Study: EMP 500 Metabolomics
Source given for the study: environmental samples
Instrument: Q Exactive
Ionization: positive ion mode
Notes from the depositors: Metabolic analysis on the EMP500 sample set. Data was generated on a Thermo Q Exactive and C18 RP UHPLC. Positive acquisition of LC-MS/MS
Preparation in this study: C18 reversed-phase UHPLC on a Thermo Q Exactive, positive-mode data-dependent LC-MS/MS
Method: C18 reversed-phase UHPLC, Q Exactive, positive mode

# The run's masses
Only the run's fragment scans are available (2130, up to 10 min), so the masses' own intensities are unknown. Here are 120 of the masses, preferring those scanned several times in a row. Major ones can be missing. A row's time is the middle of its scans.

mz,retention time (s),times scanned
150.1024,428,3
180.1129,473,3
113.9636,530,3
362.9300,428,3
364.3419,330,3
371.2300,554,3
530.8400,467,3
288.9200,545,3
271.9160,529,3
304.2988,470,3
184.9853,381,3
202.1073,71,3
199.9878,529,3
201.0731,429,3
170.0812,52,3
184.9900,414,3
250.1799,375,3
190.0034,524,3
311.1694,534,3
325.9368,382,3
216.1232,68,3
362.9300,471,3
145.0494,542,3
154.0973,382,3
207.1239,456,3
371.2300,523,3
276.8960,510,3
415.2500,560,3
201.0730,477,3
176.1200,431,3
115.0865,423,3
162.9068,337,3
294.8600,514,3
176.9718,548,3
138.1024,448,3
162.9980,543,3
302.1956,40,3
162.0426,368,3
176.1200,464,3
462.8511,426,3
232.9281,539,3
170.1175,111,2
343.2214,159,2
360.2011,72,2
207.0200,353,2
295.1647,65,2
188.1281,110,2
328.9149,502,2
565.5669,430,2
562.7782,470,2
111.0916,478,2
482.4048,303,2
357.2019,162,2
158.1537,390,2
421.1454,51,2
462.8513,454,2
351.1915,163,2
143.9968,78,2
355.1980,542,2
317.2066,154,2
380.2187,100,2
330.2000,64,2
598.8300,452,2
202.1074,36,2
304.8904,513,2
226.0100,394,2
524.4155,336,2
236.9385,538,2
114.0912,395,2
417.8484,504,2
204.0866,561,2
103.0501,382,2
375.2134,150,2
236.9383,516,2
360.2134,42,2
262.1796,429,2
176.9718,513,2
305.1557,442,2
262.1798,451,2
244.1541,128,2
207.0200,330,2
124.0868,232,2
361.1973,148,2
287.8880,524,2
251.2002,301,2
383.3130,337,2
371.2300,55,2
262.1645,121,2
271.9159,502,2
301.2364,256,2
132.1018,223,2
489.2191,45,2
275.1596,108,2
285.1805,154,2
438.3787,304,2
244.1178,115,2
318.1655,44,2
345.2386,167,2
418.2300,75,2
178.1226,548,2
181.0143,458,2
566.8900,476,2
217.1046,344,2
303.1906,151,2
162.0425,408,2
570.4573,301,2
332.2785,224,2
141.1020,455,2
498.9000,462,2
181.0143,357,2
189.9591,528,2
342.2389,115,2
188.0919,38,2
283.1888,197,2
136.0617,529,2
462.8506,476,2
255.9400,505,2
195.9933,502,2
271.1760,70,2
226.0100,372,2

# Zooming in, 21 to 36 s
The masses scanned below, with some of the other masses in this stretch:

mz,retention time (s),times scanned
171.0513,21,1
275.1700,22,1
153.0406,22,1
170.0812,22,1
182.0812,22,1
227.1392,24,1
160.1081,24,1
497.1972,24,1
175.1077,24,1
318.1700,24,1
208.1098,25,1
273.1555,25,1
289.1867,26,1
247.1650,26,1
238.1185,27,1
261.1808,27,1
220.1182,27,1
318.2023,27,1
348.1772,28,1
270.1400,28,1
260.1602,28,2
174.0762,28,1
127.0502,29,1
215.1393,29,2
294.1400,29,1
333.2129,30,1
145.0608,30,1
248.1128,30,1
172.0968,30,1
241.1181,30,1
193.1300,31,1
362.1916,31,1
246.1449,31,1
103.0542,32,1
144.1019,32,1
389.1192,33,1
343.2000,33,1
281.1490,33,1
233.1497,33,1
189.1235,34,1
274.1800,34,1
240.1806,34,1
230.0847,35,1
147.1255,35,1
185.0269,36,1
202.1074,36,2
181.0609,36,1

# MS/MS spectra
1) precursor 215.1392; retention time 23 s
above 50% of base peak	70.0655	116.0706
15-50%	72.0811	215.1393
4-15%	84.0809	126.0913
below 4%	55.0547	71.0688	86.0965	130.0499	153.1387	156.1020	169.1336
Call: Composition C10H19N2O3+; not identified further. Likely class: Carboxylic acids and derivatives.
Peaks:
- m/z 70.0655 C4H8N+
- m/z 72.0811 C4H10N+
- m/z 84.0809 C5H10N+
- m/z 116.0706 C5H10NO2+ (loss of C5H9NO)
- m/z 126.0913 C7H12NO+ (loss of C3H7NO2)
- m/z 215.1393 precursor

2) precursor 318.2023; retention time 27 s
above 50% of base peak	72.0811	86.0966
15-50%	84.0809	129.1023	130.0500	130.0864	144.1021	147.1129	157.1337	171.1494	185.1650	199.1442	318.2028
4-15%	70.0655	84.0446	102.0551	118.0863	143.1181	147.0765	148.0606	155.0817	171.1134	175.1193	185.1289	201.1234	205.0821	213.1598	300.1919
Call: Likely formula C14H27N3O5 ([M+H]+, ion C14H28N3O5+).
Peaks:
- m/z 70.0655 C4H8N+
- m/z 72.0811 C4H10N+
- m/z 84.0446 C4H6NO+
- m/z 84.0809 C5H10N+
- m/z 86.0966 C5H12N+
- m/z 102.0551 C4H8NO2+
- m/z 118.0863 C5H12NO2+
- m/z 129.1023 C6H13N2O+
- m/z 130.0500 C5H8NO3+
- m/z 130.0864 C6H12NO2+
- m/z 143.1181 C7H15N2O+
- m/z 144.1021 C7H14NO2+
- m/z 147.0765 C5H11N2O3+
- m/z 147.1129 C6H15N2O2+
- m/z 148.0606 C5H10NO4+
- m/z 155.0817 C7H11N2O2+
- m/z 157.1337 C8H17N2O+
- m/z 171.1134 C8H15N2O2+
- m/z 171.1494 C9H19N2O+
- m/z 185.1289 C9H17N2O2+
- m/z 185.1650 C10H21N2O+
- m/z 199.1442 C10H19N2O2+
- m/z 201.1234 C9H17N2O3+
- m/z 205.0821 C7H13N2O5+
- m/z 213.1598 C11H21N2O2+
- m/z 300.1919 C14H26N3O4+ (loss of H2O)
- m/z 318.2028 precursor

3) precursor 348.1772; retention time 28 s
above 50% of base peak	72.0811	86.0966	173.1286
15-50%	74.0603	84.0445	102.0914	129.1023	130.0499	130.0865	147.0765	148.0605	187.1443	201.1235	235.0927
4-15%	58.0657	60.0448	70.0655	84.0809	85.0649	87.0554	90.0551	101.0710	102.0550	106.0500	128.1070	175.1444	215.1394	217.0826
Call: Likely formula C14H25N3O7 ([M+H]+, ion C14H26N3O7+). Likely class: Polypeptides.
Possible structures for C14H25N3O7 [M+H]+ (probability):
- Ile-Thr-Asp, CCC(C)C(N)C(=O)NC(C(=O)NC(CC(=O)O)C(=O)O)C(C)O, p=0.10
- Leu-Thr-Asp, CC(C)CC(N)C(=O)NC(C(=O)NC(CC(=O)O)C(=O)O)C(C)O, p=0.07
- not listed, p=0.83
Peaks:
- m/z 58.0657 C3H8N+
- m/z 60.0448 C2H6NO+
- m/z 70.0655 C4H8N+
- m/z 72.0811 C4H10N+
- m/z 74.0603 C3H8NO+
- m/z 84.0445 C4H6NO+
- m/z 84.0809 C5H10N+
- m/z 85.0649 C5H9O+
- m/z 86.0966 C5H12N+
- m/z 87.0554 C3H7N2O+
- m/z 90.0551 C3H8NO2+
- m/z 101.0710 C4H9N2O+
- m/z 102.0550 C4H8NO2+
- m/z 102.0914 C5H12NO+
- m/z 106.0500 C3H8NO3+
- m/z 128.1070 C7H14NO+
- m/z 129.1023 C6H13N2O+
- m/z 130.0499 C5H8NO3+
- m/z 130.0865 C6H12NO2+
- m/z 147.0765 C5H11N2O3+
- m/z 148.0605 C5H10NO4+
- m/z 173.1286 C8H17N2O2+
- m/z 175.1444 C8H19N2O2+
- m/z 187.1443 C9H19N2O2+
- m/z 201.1235 C9H17N2O3+
- m/z 215.1394 C10H19N2O3+
- m/z 217.0826 C8H13N2O5+
- m/z 235.0927 C8H15N2O6+

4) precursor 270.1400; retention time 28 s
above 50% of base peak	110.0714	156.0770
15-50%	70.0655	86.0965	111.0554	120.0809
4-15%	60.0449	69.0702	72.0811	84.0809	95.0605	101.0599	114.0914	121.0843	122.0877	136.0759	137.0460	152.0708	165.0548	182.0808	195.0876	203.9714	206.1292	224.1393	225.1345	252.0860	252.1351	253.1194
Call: By mass alone: 111.0554 C5H7N2O+, 95.0605 C5H7N2+, 70.0655 C4H8N+, 69.0702 C5H9+, 60.0449 C2H6NO+. Possible markers: 70.0655 (proline immonium). Formula: undetermined. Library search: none.

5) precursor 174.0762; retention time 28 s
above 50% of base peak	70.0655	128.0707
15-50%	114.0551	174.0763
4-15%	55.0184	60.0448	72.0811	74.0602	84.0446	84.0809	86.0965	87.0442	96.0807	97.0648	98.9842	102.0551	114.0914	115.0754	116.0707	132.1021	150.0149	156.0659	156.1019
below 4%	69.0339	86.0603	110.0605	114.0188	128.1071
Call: Likely formula C7H11NO4 ([M+H]+, ion C7H12NO4+). Likely class: Carboxylic acids and derivatives.
Possible structures for C7H11NO4 [M+H]+ (probability):
- 2,6-Piperidinedicarboxylic acid, O=C(O)C1CCCC(C(=O)O)N1, p=0.13
- not listed, p=0.87
Peaks:
- m/z 55.0184 C3H3O+
- m/z 60.0448 C2H6NO+
- m/z 70.0655 C4H8N+
- m/z 72.0811 C4H10N+
- m/z 74.0602 C3H8NO+
- m/z 84.0446 C4H6NO+ (loss of C3H6O3)
- m/z 84.0809 C5H10N+ (loss of C2H2O4)
- m/z 86.0965 C5H12N+ (loss of C2O4)
- m/z 87.0442 C4H7O2+ (loss of C3H5NO2)
- m/z 96.0807 C6H10N+ (loss of CH2O4)
- m/z 97.0648 C6H9O+ (loss of CH3NO3)
- m/z 102.0551 C4H8NO2+ (loss of C3H4O2)
- m/z 114.0551 C5H8NO2+ (loss of C2H4O2)
- m/z 115.0754 C6H11O2+ (loss of CHNO2)
- m/z 116.0707 C5H10NO2+ (loss of C2H2O2)
- m/z 128.0707 C6H10NO2+ (loss of CH2O2)
- m/z 156.0659 C7H10NO3+ (loss of H2O)
- m/z 174.0763 precursor

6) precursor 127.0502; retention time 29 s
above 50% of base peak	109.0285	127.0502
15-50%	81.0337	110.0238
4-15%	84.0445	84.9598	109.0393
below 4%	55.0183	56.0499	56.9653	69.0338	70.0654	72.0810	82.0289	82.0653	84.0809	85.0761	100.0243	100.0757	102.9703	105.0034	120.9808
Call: Composition C5H7N2O2+; not identified further. A better scan would help confirm this.

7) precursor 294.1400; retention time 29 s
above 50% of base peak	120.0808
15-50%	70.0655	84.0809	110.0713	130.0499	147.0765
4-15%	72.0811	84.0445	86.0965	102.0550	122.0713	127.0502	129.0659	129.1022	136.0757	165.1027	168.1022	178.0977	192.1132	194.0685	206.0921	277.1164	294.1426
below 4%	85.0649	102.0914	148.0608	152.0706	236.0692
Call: By mass alone: 147.0765 C5H11N2O3+, 129.0659 C5H9N2O2+, 127.0502 C5H7N2O2+, 122.0713 C6H8N3+, 86.0965 C5H12N+, 84.0809 C5H10N+, 84.0445 C4H6NO+, 72.0811 C4H10N+, 70.0655 C4H8N+. Possible markers: 84.0809 (lysine or pipecolate immonium), 70.0655 (proline immonium). Formula: undetermined. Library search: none.

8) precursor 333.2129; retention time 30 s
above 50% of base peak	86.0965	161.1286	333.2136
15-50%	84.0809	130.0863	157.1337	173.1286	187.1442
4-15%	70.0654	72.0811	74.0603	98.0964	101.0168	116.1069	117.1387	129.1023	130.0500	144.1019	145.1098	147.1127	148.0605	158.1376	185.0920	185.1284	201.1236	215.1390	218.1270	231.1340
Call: Likely formula C14H28N4O5 ([M+H]+, ion C14H29N4O5+).
Peaks:
- m/z 70.0654 C4H8N+
- m/z 72.0811 C4H10N+
- m/z 74.0603 C3H8NO+
- m/z 84.0809 C5H10N+
- m/z 86.0965 C5H12N+
- m/z 98.0964 C6H12N+
- m/z 116.1069 C6H14NO+
- m/z 117.1387 C6H17N2+
- m/z 129.1023 C6H13N2O+
- m/z 130.0500 C5H8NO3+
- m/z 130.0863 C6H12NO2+
- m/z 144.1019 C7H14NO2+
- m/z 147.1127 C6H15N2O2+
- m/z 148.0605 C5H10NO4+
- m/z 157.1337 C8H17N2O+
- m/z 161.1286 C7H17N2O2+
- m/z 173.1286 C8H17N2O2+
- m/z 185.0920 C8H13N2O3+
- m/z 185.1284 C9H17N2O2+
- m/z 187.1442 C9H19N2O2+
- m/z 201.1236 C9H17N2O3+
- m/z 215.1390 C10H19N2O3+
- m/z 231.1340 C10H19N2O4+
- m/z 333.2136 precursor

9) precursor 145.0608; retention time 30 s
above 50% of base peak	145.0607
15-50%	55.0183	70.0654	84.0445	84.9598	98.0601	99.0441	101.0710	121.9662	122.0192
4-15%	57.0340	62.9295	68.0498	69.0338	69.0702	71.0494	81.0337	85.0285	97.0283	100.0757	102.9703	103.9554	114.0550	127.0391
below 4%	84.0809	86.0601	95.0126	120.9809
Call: Likely formula C5H8N2O3 ([M+H]+, ion C5H9N2O3+).

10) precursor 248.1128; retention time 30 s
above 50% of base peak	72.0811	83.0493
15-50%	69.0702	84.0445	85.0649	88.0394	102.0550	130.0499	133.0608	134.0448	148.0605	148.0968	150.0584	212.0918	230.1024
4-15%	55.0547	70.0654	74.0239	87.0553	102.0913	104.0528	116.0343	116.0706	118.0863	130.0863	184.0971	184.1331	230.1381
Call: Likely formula C10H17NO6 ([M+H]+, ion C10H18NO6+). Likely class: Carboxylic acids and derivatives.
Peaks:
- m/z 55.0547 C4H7+
- m/z 69.0702 C5H9+
- m/z 70.0654 C4H8N+
- m/z 72.0811 C4H10N+
- m/z 74.0239 C2H4NO2+
- m/z 83.0493 C5H7O+
- m/z 84.0445 C4H6NO+
- m/z 85.0649 C5H9O+
- m/z 88.0394 C3H6NO2+
- m/z 102.0550 C4H8NO2+
- m/z 102.0913 C5H12NO+
- m/z 116.0343 C4H6NO3+
- m/z 116.0706 C5H10NO2+
- m/z 118.0863 C5H12NO2+
- m/z 130.0499 C5H8NO3+
- m/z 130.0863 C6H12NO2+
- m/z 134.0448 C4H8NO4+
- m/z 148.0605 C5H10NO4+
- m/z 148.0968 C6H14NO3+
- m/z 184.0971 C9H14NO3+ (loss of CH2O2 + H2O)
- m/z 212.0918 C10H14NO4+ (loss of 2 H2O)
- m/z 230.1024 C10H16NO5+ (loss of H2O)

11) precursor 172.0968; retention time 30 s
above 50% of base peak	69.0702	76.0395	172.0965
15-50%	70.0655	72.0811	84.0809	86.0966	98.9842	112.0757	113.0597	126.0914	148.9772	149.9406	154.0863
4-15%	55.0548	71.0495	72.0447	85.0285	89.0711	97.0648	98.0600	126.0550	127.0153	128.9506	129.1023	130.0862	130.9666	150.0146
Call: Likely formula C8H13NO3 ([M+H]+, ion C8H14NO3+). Likely class: Carboxylic acids and derivatives.
Peaks:
- m/z 55.0548 C4H7+
- m/z 69.0702 C5H9+
- m/z 70.0655 C4H8N+
- m/z 71.0495 C4H7O+
- m/z 72.0447 C3H6NO+
- m/z 72.0811 C4H10N+
- m/z 76.0395 C2H6NO2+ (loss of C6H8O)
- m/z 84.0809 C5H10N+ (loss of C3H4O3)
- m/z 85.0285 C4H5O2+ (loss of C4H9NO)
- m/z 86.0966 C5H12N+ (loss of C3H2O3)
- m/z 97.0648 C6H9O+ (loss of C2H5NO2)
- m/z 98.0600 C5H8NO+ (loss of C3H6O2)
- m/z 112.0757 C6H10NO+ (loss of C2H4O2)
- m/z 113.0597 C6H9O2+ (loss of C2H5NO)
- m/z 126.0550 C6H8NO2+ (loss of C2H6O)
- m/z 126.0914 C7H12NO+ (loss of CH2O2)
- m/z 130.0862 C6H12NO2+ (loss of C2H2O)
- m/z 154.0863 C8H12NO2+ (loss of H2O)
- m/z 172.0965 precursor

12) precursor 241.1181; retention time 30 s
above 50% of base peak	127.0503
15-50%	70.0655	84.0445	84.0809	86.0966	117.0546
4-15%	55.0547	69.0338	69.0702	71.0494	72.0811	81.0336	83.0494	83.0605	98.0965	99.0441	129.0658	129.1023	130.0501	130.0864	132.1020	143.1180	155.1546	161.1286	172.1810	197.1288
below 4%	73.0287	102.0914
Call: Best ion formula, uncertain: C11H17N2O4+. The call may need more than this one scan.
Peaks:
- m/z 55.0547 C4H7+
- m/z 69.0338 C4H5O+
- m/z 69.0702 C5H9+
- m/z 70.0655 C4H8N+
- m/z 71.0494 C4H7O+
- m/z 72.0811 C4H10N+
- m/z 81.0336 C5H5O+
- m/z 83.0494 C5H7O+
- m/z 83.0605 C4H7N2+
- m/z 84.0445 C4H6NO+
- m/z 84.0809 C5H10N+
- m/z 86.0966 C5H12N+
- m/z 98.0965 C6H12N+
- m/z 99.0441 C5H7O2+
- m/z 117.0546 C5H9O3+
- m/z 127.0503 C5H7N2O2+
- m/z 129.0658 C5H9N2O2+
- m/z 129.1023 C6H13N2O+
- m/z 130.0501 C5H8NO3+
- m/z 130.0864 C6H12NO2+
- m/z 132.1020 C6H14NO2+
- m/z 143.1180 C7H15N2O+ (loss of C4H2O3)
- m/z 197.1288 C10H17N2O2+ (loss of CO2)

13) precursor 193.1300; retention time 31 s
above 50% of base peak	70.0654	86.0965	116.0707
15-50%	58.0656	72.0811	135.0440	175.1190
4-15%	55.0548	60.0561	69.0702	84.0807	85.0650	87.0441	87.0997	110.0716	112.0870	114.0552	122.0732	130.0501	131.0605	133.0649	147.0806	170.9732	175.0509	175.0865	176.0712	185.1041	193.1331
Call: Best ion formula, uncertain: C6H17N4O3+. This ion alone may not settle the call.
Peaks:
- m/z 55.0548 C4H7+
- m/z 58.0656 C3H8N+
- m/z 70.0654 C4H8N+
- m/z 72.0811 C4H10N+
- m/z 84.0807 C5H10N+
- m/z 86.0965 C5H12N+
- m/z 87.0441 C4H7O2+
- m/z 110.0716 C5H8N3+
- m/z 112.0870 C5H10N3+
- m/z 114.0552 C5H8NO2+
- m/z 116.0707 C5H10NO2+ (loss of CH7N3O)
- m/z 175.1190 C6H15N4O2+ (loss of H2O)

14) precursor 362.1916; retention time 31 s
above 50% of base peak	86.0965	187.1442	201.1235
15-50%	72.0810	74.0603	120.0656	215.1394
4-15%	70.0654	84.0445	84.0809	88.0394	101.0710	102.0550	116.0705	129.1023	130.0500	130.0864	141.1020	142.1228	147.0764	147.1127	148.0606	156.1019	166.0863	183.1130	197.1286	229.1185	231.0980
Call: Likely formula C15H27N3O7 ([M+H]+, ion C15H28N3O7+). Likely class: Polypeptides.
Possible structures for C15H27N3O7 [M+H]+ (probability):
- Leu-Thr-Glu, CC(C)CC(N)C(=O)NC(C(=O)NC(CCC(=O)O)C(=O)O)C(C)O, p=0.12
- Ile-Thr-Glu, CCC(C)C(N)C(=O)NC(C(=O)NC(CCC(=O)O)C(=O)O)C(C)O, p=0.09
- not listed, p=0.79
Peaks:
- m/z 70.0654 C4H8N+
- m/z 72.0810 C4H10N+
- m/z 74.0603 C3H8NO+
- m/z 84.0445 C4H6NO+
- m/z 84.0809 C5H10N+
- m/z 86.0965 C5H12N+
- m/z 88.0394 C3H6NO2+
- m/z 101.0710 C4H9N2O+
- m/z 102.0550 C4H8NO2+
- m/z 116.0705 C5H10NO2+
- m/z 120.0656 C4H10NO3+
- m/z 129.1023 C6H13N2O+
- m/z 130.0500 C5H8NO3+
- m/z 130.0864 C6H12NO2+
- m/z 141.1020 C7H13N2O+
- m/z 142.1228 C8H16NO+
- m/z 147.0764 C5H11N2O3+
- m/z 147.1127 C6H15N2O2+
- m/z 148.0606 C5H10NO4+
- m/z 156.1019 C8H14NO2+
- m/z 166.0863 C9H12NO2+
- m/z 183.1130 C9H15N2O2+
- m/z 187.1442 C9H19N2O2+
- m/z 197.1286 C10H17N2O2+
- m/z 201.1235 C9H17N2O3+
- m/z 215.1394 C10H19N2O3+
- m/z 229.1185 C10H17N2O4+
- m/z 231.0980 C9H15N2O5+

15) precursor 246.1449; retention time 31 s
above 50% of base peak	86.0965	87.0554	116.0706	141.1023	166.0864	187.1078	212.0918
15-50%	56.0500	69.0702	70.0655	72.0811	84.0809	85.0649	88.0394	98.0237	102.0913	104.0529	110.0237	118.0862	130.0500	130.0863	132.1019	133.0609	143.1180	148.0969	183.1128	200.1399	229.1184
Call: Likely formula C10H19N3O4 ([M+H]+, ion C10H20N3O4+). Likely class: Carboxylic acids and derivatives.
Possible structures for C10H19N3O4 [M+H]+ (probability):
- Asparaginyl-Isoleucine, CCC(C)C(NC(=O)C(N)CC(N)=O)C(=O)O, p=0.18
- Asn-Leu, CC(C)CC(NC(=O)C(N)CC(N)=O)C(=O)O, p=0.04
- not listed, p=0.78
Peaks:
- m/z 56.0500 C3H6N+
- m/z 69.0702 C5H9+
- m/z 70.0655 C4H8N+
- m/z 72.0811 C4H10N+
- m/z 84.0809 C5H10N+
- m/z 85.0649 C5H9O+
- m/z 86.0965 C5H12N+
- m/z 87.0554 C3H7N2O+
- m/z 88.0394 C3H6NO2+
- m/z 98.0237 C4H4NO2+
- m/z 102.0913 C5H12NO+
- m/z 110.0237 C5H4NO2+
- m/z 116.0706 C5H10NO2+
- m/z 118.0862 C5H12NO2+
- m/z 130.0500 C5H8NO3+
- m/z 130.0863 C6H12NO2+
- m/z 132.1019 C6H14NO2+
- m/z 133.0609 C4H9N2O3+
- m/z 141.1023 C7H13N2O+
- m/z 143.1180 C7H15N2O+
- m/z 148.0969 C6H14NO3+ (loss of C4H6N2O)
- m/z 166.0864 C9H12NO2+
- m/z 183.1128 C9H15N2O2+ (loss of CH5NO2)
- m/z 187.1078 C8H15N2O3+ (loss of C2H5NO)
- m/z 200.1399 C9H18N3O2+ (loss of CH2O2)
- m/z 229.1184 C10H17N2O4+ (loss of NH3)

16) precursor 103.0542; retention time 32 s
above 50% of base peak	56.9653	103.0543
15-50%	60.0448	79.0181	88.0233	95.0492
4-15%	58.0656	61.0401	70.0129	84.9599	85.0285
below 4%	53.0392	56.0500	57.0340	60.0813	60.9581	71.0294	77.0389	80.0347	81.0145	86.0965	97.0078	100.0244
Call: Best ion formula, uncertain: C8H7+. Possibly formed in the source. Some main peaks are unassigned, so the spectrum may be mixed.

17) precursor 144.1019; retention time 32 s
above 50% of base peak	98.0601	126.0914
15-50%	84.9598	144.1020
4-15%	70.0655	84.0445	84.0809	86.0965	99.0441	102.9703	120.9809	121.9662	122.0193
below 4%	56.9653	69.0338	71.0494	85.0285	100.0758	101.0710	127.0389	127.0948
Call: Composition C7H14NO2+; not identified further.
Peaks:
- m/z 70.0655 C4H8N+ (loss of C3H6O2)
- m/z 84.0445 C4H6NO+ (loss of C3H8O)
- m/z 84.0809 C5H10N+ (loss of C2H4O2)
- m/z 86.0965 C5H12N+ (loss of C2H2O2)
- m/z 98.0601 C5H8NO+ (loss of C2H6O)
- m/z 99.0441 C5H7O2+ (loss of C2H7N)
- m/z 126.0914 C7H12NO+ (loss of H2O)
- m/z 144.1020 precursor

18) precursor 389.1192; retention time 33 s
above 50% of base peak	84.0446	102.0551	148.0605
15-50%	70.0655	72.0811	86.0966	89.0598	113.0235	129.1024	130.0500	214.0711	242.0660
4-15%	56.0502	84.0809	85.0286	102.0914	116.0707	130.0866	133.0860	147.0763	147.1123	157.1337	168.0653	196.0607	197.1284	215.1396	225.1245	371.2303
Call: Likely formula C15H20N2O10 ([M+H]+, ion C15H21N2O10+). Likely class: Carboxylic acids and derivatives.
Peaks:
- m/z 56.0502 C3H6N+
- m/z 70.0655 C4H8N+
- m/z 72.0811 C4H10N+
- m/z 84.0446 C4H6NO+
- m/z 84.0809 C5H10N+
- m/z 85.0286 C4H5O2+
- m/z 86.0966 C5H12N+
- m/z 89.0598 C4H9O2+
- m/z 102.0551 C4H8NO2+
- m/z 102.0914 C5H12NO+
- m/z 113.0235 C5H5O3+
- m/z 116.0707 C5H10NO2+
- m/z 129.1024 C6H13N2O+
- m/z 130.0500 C5H8NO3+
- m/z 130.0866 C6H12NO2+
- m/z 133.0860 C6H13O3+
- m/z 147.0763 C5H11N2O3+
- m/z 147.1123 C6H15N2O2+
- m/z 148.0605 C5H10NO4+
- m/z 157.1337 C8H17N2O+
- m/z 168.0653 C8H10NO3+
- m/z 196.0607 C9H10NO4+
- m/z 197.1284 C10H17N2O2+
- m/z 214.0711 C9H12NO5+
- m/z 225.1245 C11H17N2O3+
- m/z 242.0660 C10H12NO6+

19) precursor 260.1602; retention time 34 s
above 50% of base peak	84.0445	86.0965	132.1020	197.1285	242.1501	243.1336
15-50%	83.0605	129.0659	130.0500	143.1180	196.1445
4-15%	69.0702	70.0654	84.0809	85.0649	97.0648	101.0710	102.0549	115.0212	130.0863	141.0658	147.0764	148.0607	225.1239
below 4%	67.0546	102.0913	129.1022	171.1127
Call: Likely formula C11H21N3O4 ([M+H]+, ion C11H22N3O4+). Likely class: Carboxylic acids and derivatives.
Possible structures for C11H21N3O4 [M+H]+ (probability):
- Gln-Ile, CCC(C)C(NC(=O)C(N)CCC(N)=O)C(=O)O, p=0.10
- Gln-Leu, CC(C)CC(NC(=O)C(N)CCC(N)=O)C(=O)O, p=0.06
- not listed, p=0.84
Peaks:
- m/z 69.0702 C5H9+
- m/z 70.0654 C4H8N+
- m/z 83.0605 C4H7N2+
- m/z 84.0445 C4H6NO+
- m/z 84.0809 C5H10N+
- m/z 85.0649 C5H9O+
- m/z 86.0965 C5H12N+
- m/z 97.0648 C6H9O+
- m/z 101.0710 C4H9N2O+
- m/z 102.0549 C4H8NO2+
- m/z 129.0659 C5H9N2O2+
- m/z 130.0500 C5H8NO3+
- m/z 130.0863 C6H12NO2+
- m/z 132.1020 C6H14NO2+
- m/z 141.0658 C6H9N2O2+
- m/z 143.1180 C7H15N2O+
- m/z 147.0764 C5H11N2O3+
- m/z 148.0607 C5H10NO4+
- m/z 196.1445 C10H18N3O+ (loss of CH2O2 + H2O)
- m/z 197.1285 C10H17N2O2+ (loss of CH5NO2)
- m/z 225.1239 C11H17N2O3+ (loss of H2O + NH3)
- m/z 242.1501 C11H20N3O3+ (loss of H2O)
- m/z 243.1336 C11H19N2O4+ (loss of NH3)

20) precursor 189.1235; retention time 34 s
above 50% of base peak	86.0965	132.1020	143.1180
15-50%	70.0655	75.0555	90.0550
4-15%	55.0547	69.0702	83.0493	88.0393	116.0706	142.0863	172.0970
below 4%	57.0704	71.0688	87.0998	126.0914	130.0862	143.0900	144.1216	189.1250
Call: Likely Gly-Leu, CC(C)CC(NC(=O)CN)C(=O)O or a close isomer (C8H16N2O3, [M+H]+). Likely class: Carboxylic acids and derivatives.
Peaks:
- m/z 55.0547 C4H7+
- m/z 69.0702 C5H9+
- m/z 70.0655 C4H8N+
- m/z 75.0555 C2H7N2O+
- m/z 83.0493 C5H7O+
- m/z 86.0965 C5H12N+
- m/z 88.0393 C3H6NO2+
- m/z 90.0550 C3H8NO2+ (loss of C5H9NO)
- m/z 116.0706 C5H10NO2+ (loss of C3H7NO)
- m/z 132.1020 C6H14NO2+ (loss of C2H3NO)
- m/z 142.0863 C7H12NO2+ (loss of CH5NO)
- m/z 143.1180 C7H15N2O+ (loss of CH2O2)
- m/z 172.0970 C8H14NO3+ (loss of NH3)
- m/z 189.1250 precursor

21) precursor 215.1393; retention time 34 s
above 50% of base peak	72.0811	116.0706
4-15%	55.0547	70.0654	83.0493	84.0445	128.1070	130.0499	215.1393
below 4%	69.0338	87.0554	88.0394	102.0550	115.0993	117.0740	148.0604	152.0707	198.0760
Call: [M+H]+, C10H18N2O3, CC(C)C(N)C(=O)N1CCCC1C(=O)O, Valylproline [level 2] Regioisomers cannot be ruled out by MS2. (Carboxylic acids and derivatives).
Peaks:
- m/z 55.0547 C4H7+
- m/z 70.0654 C4H8N+ pyrrolinium (proline/pyrrolidine immonium)
- m/z 72.0811 C4H10N+ valine immonium
- m/z 116.0706 C5H10NO2+ (*N1CCCC1C(=O)O)
- m/z 215.1393 precursor

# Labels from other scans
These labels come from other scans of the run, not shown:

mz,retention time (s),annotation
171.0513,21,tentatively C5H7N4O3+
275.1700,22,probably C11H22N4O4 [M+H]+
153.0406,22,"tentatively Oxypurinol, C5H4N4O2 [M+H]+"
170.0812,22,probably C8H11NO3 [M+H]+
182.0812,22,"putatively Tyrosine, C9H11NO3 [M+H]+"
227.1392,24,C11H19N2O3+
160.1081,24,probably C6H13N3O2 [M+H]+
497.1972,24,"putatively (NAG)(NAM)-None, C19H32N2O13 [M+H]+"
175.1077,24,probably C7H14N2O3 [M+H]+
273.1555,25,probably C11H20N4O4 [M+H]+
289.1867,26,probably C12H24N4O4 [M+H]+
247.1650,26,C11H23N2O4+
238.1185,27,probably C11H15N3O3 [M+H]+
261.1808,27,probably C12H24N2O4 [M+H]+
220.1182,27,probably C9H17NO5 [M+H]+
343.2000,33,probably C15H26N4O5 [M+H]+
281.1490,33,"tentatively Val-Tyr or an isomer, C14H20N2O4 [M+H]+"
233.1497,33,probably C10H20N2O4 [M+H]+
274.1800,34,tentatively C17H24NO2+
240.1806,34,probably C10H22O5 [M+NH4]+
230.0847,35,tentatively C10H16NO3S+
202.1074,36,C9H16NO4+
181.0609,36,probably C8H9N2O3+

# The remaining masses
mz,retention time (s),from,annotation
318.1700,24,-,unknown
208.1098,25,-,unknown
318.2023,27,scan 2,probably C14H27N3O5 [M+H]+
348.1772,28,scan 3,probably C14H25N3O7 [M+H]+
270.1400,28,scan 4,unknown
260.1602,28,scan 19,probably C11H21N3O4 [M+H]+
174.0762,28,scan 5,probably C7H11NO4 [M+H]+
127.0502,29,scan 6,probably C5H7N2O2+
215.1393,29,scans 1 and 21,"putatively Valylproline, C10H18N2O3 [M+H]+"
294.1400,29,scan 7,unknown
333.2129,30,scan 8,probably C14H28N4O5 [M+H]+
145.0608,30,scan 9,probably C5H8N2O3 [M+H]+
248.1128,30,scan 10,probably C10H17NO6 [M+H]+
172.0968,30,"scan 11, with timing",probably [M+H-NH3]+ of the molecule that gives 189.1235 (likely Gly-Leu or an isomer)
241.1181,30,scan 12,tentatively C11H17N2O4+
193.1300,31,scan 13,tentatively C6H17N4O3+
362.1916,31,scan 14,probably C15H27N3O7 [M+H]+
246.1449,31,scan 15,probably C10H19N3O4 [M+H]+
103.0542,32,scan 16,tentatively C8H7+ (the spectrum may be mixed)
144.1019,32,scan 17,C7H14NO2+
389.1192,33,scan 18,probably C15H20N2O10 [M+H]+
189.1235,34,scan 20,"likely Gly-Leu or an isomer, C8H16N2O3 [M+H]+"
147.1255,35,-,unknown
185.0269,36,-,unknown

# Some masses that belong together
- At 34 s, 2 masses probably come from one molecule, likely Gly-Leu or an isomer (C8H16N2O3): 189.1235 [M+H]+ and 172.0968 [M+H-NH3]+.